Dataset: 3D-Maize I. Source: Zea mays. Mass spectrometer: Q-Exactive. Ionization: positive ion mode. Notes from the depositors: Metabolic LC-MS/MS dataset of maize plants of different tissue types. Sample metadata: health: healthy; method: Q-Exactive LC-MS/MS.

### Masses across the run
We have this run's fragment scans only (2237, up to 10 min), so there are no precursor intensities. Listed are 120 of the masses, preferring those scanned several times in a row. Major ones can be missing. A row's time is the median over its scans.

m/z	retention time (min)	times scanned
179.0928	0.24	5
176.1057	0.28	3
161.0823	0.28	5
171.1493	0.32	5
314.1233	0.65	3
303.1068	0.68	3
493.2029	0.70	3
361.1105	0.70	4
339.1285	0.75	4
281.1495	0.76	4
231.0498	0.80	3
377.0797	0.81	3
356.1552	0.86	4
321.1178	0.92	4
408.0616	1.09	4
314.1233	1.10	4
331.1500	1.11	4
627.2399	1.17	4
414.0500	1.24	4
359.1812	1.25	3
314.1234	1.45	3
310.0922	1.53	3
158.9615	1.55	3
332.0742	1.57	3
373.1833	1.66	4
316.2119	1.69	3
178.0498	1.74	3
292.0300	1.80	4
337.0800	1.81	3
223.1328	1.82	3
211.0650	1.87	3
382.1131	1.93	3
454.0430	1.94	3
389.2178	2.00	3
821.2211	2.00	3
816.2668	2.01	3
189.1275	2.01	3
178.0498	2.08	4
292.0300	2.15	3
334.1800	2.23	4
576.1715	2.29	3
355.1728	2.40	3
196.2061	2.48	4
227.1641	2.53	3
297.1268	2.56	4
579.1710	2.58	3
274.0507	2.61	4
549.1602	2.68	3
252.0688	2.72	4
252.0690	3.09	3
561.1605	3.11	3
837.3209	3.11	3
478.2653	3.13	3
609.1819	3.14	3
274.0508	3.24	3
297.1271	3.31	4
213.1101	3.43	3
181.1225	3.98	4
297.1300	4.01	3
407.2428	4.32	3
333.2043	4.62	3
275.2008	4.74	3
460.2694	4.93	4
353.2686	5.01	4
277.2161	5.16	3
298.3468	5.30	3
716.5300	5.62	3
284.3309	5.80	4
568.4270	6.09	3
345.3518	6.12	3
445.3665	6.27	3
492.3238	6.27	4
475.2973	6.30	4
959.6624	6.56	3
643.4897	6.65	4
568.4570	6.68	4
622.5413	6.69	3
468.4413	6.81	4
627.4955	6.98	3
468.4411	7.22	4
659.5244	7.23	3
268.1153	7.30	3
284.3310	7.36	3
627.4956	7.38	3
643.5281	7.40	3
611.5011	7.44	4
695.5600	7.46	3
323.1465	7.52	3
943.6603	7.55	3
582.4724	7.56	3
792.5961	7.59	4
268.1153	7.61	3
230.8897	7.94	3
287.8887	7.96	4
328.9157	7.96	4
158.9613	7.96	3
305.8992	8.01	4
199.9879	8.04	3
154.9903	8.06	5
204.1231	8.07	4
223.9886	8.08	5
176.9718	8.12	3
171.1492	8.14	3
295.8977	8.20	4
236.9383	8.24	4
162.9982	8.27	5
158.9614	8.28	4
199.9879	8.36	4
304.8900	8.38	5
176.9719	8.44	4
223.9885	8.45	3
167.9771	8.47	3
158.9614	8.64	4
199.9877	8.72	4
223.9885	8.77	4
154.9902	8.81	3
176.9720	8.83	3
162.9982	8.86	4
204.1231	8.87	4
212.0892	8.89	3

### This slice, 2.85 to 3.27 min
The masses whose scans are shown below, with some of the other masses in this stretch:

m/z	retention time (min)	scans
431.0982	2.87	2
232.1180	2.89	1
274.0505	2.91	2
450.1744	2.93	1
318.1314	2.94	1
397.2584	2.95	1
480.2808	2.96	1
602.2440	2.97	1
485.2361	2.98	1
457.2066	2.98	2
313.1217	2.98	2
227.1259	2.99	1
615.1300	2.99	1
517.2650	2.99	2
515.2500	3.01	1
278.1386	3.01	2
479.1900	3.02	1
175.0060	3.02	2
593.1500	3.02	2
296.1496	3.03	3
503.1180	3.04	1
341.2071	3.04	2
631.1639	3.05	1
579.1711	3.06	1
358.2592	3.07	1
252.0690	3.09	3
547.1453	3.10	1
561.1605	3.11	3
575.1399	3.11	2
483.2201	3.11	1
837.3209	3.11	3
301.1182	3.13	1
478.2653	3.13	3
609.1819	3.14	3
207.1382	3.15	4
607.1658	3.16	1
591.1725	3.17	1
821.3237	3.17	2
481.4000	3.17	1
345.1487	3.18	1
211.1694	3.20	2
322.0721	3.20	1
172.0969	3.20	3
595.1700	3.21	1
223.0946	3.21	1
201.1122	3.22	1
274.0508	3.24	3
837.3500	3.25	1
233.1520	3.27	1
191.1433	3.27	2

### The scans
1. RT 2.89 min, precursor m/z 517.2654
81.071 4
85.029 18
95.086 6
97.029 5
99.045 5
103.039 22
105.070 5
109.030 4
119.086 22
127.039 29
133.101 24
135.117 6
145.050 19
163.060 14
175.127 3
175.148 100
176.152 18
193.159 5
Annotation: Fragment formulas: 175.148 C13H19+, 133.101 C10H13+, 127.039 C6H7O3+, 119.086 C9H11+. Composition C25H41O11+; not identified further.

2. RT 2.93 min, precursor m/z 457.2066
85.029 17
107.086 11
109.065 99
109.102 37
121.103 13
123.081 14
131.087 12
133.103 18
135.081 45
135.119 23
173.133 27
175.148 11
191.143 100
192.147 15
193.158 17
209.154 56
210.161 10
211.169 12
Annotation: Fragments: 209.154 C13H21O2+, 191.143 C13H19O+, 173.133 C13H17+, 135.081 C9H11O+, 109.102 C8H13+, 109.065 C7H9O+. Ion C22H33O10+, likely [M+H]+ of C22H32O10; structure open.
Possible structures for C22H32O10 [M+H]+ (probability): CC1=CC(=O)CC(C)(C)C1C=CC(C)OC1OC(COC(=O)CC(=O)O)C(O)C(O)C1O (in silico) 17%; something else 83%

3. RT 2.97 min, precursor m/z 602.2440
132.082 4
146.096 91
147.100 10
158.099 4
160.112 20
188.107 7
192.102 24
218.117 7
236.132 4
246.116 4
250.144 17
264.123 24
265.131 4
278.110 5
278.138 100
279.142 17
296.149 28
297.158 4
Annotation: Precursor loses C12H20O10 to 278.138. Fragments with one fitting formula: 160.112 C11H14N+, 146.096 C10H12N+.

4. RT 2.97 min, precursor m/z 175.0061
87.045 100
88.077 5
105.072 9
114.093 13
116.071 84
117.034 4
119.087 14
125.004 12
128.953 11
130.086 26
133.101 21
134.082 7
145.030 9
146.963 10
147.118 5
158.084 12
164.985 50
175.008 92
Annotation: Fragments with one fitting formula: 87.045 C4H7O2+.

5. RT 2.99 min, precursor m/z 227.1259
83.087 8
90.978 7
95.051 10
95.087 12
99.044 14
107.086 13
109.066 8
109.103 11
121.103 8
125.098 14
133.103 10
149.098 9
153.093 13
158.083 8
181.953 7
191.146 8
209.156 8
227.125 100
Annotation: Unassigned.

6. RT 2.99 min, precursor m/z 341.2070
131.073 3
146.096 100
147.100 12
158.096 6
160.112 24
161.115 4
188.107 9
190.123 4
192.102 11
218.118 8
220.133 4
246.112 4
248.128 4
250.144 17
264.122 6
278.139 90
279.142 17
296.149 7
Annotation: Precursor loses C3H9NO2 to 250.144. Assigned ions: 278.139 C15H20NO4+, 146.096 C10H12N+. Ion C17H29N2O5+, likely [M+NH4]+ of C17H25NO5; structure open.

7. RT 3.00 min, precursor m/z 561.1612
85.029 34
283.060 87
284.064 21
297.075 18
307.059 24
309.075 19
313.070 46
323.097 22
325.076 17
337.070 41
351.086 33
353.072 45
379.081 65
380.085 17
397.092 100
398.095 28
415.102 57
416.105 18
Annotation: cassiaoccidentalin A, CC1OC(c2c(O)cc3oc(-c4ccc(O)cc4)cc(=O)c3c2O)C(OC2OC(C)C(O)C(O)C2O)C(=O)C1O or a close isomer (C27H28O13, [M+H]+).
Possible structures for C27H28O13 [M+H]+ (probability): cassiaoccidentalin A, CC1OC(c2c(O)cc3oc(-c4ccc(O)cc4)cc(=O)c3c2O)C(OC2OC(C)C(O)C(O)C2O)C(=O)C1O 17%; CC1OC(c2c(O)cc(O)c3c(=O)cc(-c4ccc(O)cc4)oc23)C(OC2OC(C)C(O)C(O)C2O)C(=O)C1O 4%; something else 79%

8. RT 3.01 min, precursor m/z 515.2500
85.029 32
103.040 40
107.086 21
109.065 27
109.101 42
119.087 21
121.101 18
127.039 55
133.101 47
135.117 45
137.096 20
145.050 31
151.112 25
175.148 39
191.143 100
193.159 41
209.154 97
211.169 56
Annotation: Fragment formulas: 211.169 C13H23O2+, 209.154 C13H21O2+, 191.143 C13H19O+, 135.117 C10H15+, 133.101 C10H13+, 127.039 C6H7O3+. Ion C25H39O11+, likely [M+H]+ of C25H38O11; structure open. Likely class: Saccharolipids.
Possible structures for C25H38O11 [M+H]+ (probability): CC1=CC(=O)CC(C)(C)C1C=CC(C)OC1OC(CO)C(O)C(OC(=O)CC(C)(O)CC(=O)O)C1O (in silico) 8%; CC1=CC(=O)CC(C)(C)C1C=CC(C)OC1OC(COC(=O)CC(C)(O)CC(=O)O)C(O)C(O)C1O (in silico) 7%; something else 85%

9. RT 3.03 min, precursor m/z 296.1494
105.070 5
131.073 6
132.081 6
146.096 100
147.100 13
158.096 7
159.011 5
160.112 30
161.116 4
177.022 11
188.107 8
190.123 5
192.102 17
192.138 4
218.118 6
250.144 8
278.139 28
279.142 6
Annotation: Composition C15H22NO5+; not identified further.

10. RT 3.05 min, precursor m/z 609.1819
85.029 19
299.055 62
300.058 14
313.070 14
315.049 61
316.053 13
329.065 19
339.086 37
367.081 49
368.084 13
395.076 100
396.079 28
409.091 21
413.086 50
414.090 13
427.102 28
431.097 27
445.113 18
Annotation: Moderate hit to Diosmin, COc1ccc(-c2cc(=O)c3c(O)cc(OC4OC(COC5OC(C)C(O)C(O)C5O)C(O)C(O)C4O)cc3o2)cc1O; C28H32O15 as [M+H]+. The formula is firmer than the structure.

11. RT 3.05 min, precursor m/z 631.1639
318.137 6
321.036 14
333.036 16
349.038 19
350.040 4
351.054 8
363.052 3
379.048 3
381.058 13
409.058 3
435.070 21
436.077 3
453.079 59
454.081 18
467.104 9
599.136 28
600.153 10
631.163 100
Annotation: Fragment formulas: 599.136 C27H28NaO14+, 453.079 C21H18NaO10+, 435.070 C21H16NaO9+. Ion C28H32NaO15+, likely [M+Na]+ of C28H32O15; structure open.

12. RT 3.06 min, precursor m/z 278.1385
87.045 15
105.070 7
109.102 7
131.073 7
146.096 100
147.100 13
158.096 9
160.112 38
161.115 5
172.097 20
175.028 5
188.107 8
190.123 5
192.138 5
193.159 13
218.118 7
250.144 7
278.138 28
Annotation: Precursor loses C5H8O4 to 146.096. Ion C15H20NO4+, likely [M+H]+ of C15H19NO4; structure open.

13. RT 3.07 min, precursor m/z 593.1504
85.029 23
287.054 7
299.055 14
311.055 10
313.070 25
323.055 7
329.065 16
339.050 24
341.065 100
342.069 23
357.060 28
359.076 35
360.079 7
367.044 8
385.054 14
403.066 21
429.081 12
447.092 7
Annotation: Ion C27H29O15+, likely [M+H]+ of C27H28O15; structure open.

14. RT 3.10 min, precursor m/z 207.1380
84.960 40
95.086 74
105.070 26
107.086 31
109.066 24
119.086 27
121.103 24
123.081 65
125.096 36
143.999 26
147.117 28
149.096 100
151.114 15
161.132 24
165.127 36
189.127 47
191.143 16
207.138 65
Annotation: Composition C13H19O2+; not identified further. Possibly formed in the source.

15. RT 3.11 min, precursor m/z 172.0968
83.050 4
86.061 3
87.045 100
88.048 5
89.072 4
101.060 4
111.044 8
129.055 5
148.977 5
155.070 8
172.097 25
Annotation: Assigned product ions: 155.070 C8H11O3+, 111.044 C6H7O2+, 87.045 C4H7O2+. Composition C8H14NO3+; not identified further.

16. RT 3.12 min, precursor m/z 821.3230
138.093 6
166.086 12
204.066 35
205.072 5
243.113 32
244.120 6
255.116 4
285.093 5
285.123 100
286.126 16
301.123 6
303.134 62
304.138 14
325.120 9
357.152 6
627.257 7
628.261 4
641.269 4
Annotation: Ion C41H49N4O14+, likely [M+H]+ of C41H48N4O14; structure open. Likely class: Tetrapyrroles and derivatives.
Possible structures (probability): COC(=O)C1C(=O)c2c([nH]c(Cc3[nH]c(C=O)c(C)c3CCOC3OC(CO)C(O)C(O)C3O)c2C)C1c1[nH]c(C=C2NC(=O)C(C3CO3)=C2C)c(C)c1CCC(=O)O as [M+H]+ (in silico) 10%; Ep-PxB-2, COC(=O)C1C(=O)c2c([nH]c(Cc3[nH]c(C=O)c(C)c3CCOC3OC(CO)C(O)C(O)C3O)c2C)C1c1[nH]c(C=C2NC(=O)C(C(O)CO)=C2C)c(C)c1CCC(=O)O as [M+H-H2O]+ 4%; COC(=O)C1C(=O)c2c([nH]c(Cc3[nH]c(C=O)c(C)c3CCOC3OC(CO)C=C(O)C3O)c2C)C1c1[nH]c(C=C2NC(=O)C(C(O)CO)=C2C)c(C)c1CCC(=O)O as [M+H]+ (in silico) 3%; something else 83%

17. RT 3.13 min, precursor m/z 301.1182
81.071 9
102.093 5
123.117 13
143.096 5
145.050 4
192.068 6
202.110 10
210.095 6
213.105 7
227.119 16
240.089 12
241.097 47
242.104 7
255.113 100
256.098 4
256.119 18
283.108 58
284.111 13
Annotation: Ion C16H17N2O4+, likely [M+H]+ of C16H16N2O4; structure open.
Possible structures for C16H16N2O4 [M+H]+ (probability): C=CC1=C(C)C(=CC2=C(C)C(=CCC(=O)O)C(=O)N2)NC1=O (in silico) 5%; C=CC1=C(C)C(=O)NC1=CC1=C(C)C(=CCC(=O)O)C(=O)N1 (in silico) 5%; something else 90%

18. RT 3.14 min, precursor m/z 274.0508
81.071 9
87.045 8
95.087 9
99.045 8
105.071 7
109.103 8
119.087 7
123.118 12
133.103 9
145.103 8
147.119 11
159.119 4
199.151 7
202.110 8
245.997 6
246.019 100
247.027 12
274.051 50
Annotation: Precursor loses C2H4 to 246.019. Fragments with one fitting formula: 105.071 C8H9+.

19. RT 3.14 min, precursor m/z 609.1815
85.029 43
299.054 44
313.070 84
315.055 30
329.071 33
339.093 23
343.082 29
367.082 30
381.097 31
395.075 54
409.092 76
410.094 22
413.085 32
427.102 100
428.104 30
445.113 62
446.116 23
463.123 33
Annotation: Ion C28H33O15+, likely [M+H]+ of C28H32O15; structure open.

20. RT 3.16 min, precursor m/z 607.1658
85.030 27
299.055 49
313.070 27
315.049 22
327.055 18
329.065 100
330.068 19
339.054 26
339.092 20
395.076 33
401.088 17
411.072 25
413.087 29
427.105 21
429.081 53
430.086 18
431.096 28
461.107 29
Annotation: Precursor loses C6H10O4 to 461.107, C6H12O6 to 427.105. Assigned ions: 413.087 C21H17O9+, 395.076 C21H15O8+, 329.065 C17H13O7+, 299.055 C16H11O6+. Ion C28H31O15+, likely [M+H]+ of C28H30O15; structure open.

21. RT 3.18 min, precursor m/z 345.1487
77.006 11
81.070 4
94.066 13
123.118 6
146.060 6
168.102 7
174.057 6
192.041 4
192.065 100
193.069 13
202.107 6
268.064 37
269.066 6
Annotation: Fragments with one fitting formula: 94.066 C6H8N+. Candidate ion formulas, none certain: C15H25N2O5S+, score 0.10.

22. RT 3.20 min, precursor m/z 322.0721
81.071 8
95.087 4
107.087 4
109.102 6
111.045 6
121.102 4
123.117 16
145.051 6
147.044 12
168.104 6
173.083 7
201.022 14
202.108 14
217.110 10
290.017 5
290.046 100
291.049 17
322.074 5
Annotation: Precursor loses CH4O to 290.046. Fragments with one fitting formula: 111.045 C6H7O2+, 109.102 C8H13+. Candidate ion formulas, none certain: C13H17NNaO5S+, score 0.10.

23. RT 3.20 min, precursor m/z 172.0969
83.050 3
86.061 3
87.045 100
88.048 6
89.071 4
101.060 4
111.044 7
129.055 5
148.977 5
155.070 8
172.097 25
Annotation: Composition C8H14NO3+; not identified further.

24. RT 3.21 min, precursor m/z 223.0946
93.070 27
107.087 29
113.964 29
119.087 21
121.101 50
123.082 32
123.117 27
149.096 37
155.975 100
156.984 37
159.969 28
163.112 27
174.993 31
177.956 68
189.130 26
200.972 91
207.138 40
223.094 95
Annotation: Best ion formula, uncertain: C10H16NaO4+. Much of the strong signal is not assigned to this ion.

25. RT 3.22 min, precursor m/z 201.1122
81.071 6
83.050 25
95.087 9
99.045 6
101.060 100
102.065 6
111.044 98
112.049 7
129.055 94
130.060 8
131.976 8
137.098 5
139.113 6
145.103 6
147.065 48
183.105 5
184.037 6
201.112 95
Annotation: Composition C10H17O4+; not identified further.

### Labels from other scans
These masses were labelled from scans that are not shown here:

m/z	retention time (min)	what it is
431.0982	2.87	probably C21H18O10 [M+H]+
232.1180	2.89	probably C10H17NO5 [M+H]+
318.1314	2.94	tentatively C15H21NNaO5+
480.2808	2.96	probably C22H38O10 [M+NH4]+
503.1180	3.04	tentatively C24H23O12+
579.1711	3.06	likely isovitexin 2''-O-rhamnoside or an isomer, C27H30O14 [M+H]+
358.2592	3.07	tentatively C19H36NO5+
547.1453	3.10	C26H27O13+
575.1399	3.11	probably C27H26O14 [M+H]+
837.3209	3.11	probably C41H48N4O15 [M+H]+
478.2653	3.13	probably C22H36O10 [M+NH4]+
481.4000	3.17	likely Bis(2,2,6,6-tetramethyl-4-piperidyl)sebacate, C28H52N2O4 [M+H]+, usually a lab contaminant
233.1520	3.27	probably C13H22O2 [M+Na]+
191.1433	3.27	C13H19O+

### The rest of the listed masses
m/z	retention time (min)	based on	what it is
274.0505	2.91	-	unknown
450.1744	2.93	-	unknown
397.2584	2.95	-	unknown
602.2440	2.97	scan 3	unknown
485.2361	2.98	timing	probably [M+Na]+ of the molecule that gives 480.2808 (C22H38O10)
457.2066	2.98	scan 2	probably C22H32O10 [M+H]+
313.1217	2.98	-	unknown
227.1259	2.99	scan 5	unknown
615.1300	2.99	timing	probably [M+Na]+ of the molecule that gives 593.1500 (C27H28O15)
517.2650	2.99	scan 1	C25H41O11+
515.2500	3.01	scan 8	probably C25H38O11 [M+H]+
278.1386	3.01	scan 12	probably C15H19NO4 [M+H]+
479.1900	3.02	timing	probably [M+Na]+ of the molecule that gives 457.2066 (C22H32O10)
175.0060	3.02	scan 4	unknown
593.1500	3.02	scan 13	probably C27H28O15 [M+H]+
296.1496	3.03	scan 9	C15H22NO5+
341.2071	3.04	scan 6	probably C17H25NO5 [M+NH4]+
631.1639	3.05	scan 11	probably C28H32O15 [M+Na]+
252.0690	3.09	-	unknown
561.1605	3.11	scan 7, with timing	cassiaoccidentalin A or an isomer, C27H28O13 [M+H]+, though it may just be [M+H-H2O]+ of the molecule that gives 579.1711 (likely isovitexin 2''-O-rhamnoside or an isomer)
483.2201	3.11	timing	probably [M+Na]+ of the molecule that gives 478.2653 (C22H36O10)
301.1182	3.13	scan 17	probably C16H16N2O4 [M+H]+
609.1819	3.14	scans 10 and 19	tentatively Diosmin or an isomer, C28H32O15 [M+H]+
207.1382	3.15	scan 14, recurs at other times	C13H19O2+ (perhaps background, or a peak's tail)
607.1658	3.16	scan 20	probably C28H30O15 [M+H]+
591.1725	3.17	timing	probably [M+H-H2O]+ of the molecule that gives 609.1819 (tentatively Diosmin or an isomer)
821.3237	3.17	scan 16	probably C41H48N4O14 [M+H]+
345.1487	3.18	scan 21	unknown
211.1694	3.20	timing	probably [M+H]+ of the molecule that gives 233.1520 (C13H22O2)
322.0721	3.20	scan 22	unknown
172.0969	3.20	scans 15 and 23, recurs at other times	C8H14NO3+ (perhaps background, or a peak's tail)
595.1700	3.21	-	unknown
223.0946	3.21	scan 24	tentatively C10H16NaO4+ (the spectrum may be mixed)
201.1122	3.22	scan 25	C10H17O4+
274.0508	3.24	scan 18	unknown
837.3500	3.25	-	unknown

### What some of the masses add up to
- At 2.96 min, 2 masses probably come from one molecule, C22H38O10: 480.2808 [M+NH4]+ and 485.2361 [M+Na]+.
- At 2.98 min, 2 masses probably come from one molecule, C22H32O10: 457.2066 [M+H]+ and 479.1900 [M+Na]+.
- At 3.02 min, 2 masses probably come from one molecule, C27H28O15: 593.1500 [M+H]+ and 615.1300 [M+Na]+.
- At 3.13 min, 2 masses probably come from one molecule, C22H36O10: 478.2653 [M+NH4]+ and 483.2201 [M+Na]+.
- At 3.14 min, 2 masses probably come from one molecule, tentatively Diosmin or an isomer (C28H32O15): 609.1819 [M+H]+ and 591.1725 [M+H-H2O]+.
- At 3.27 min, 2 masses probably come from one molecule, C13H22O2: 233.1520 [M+Na]+ and 211.1694 [M+H]+.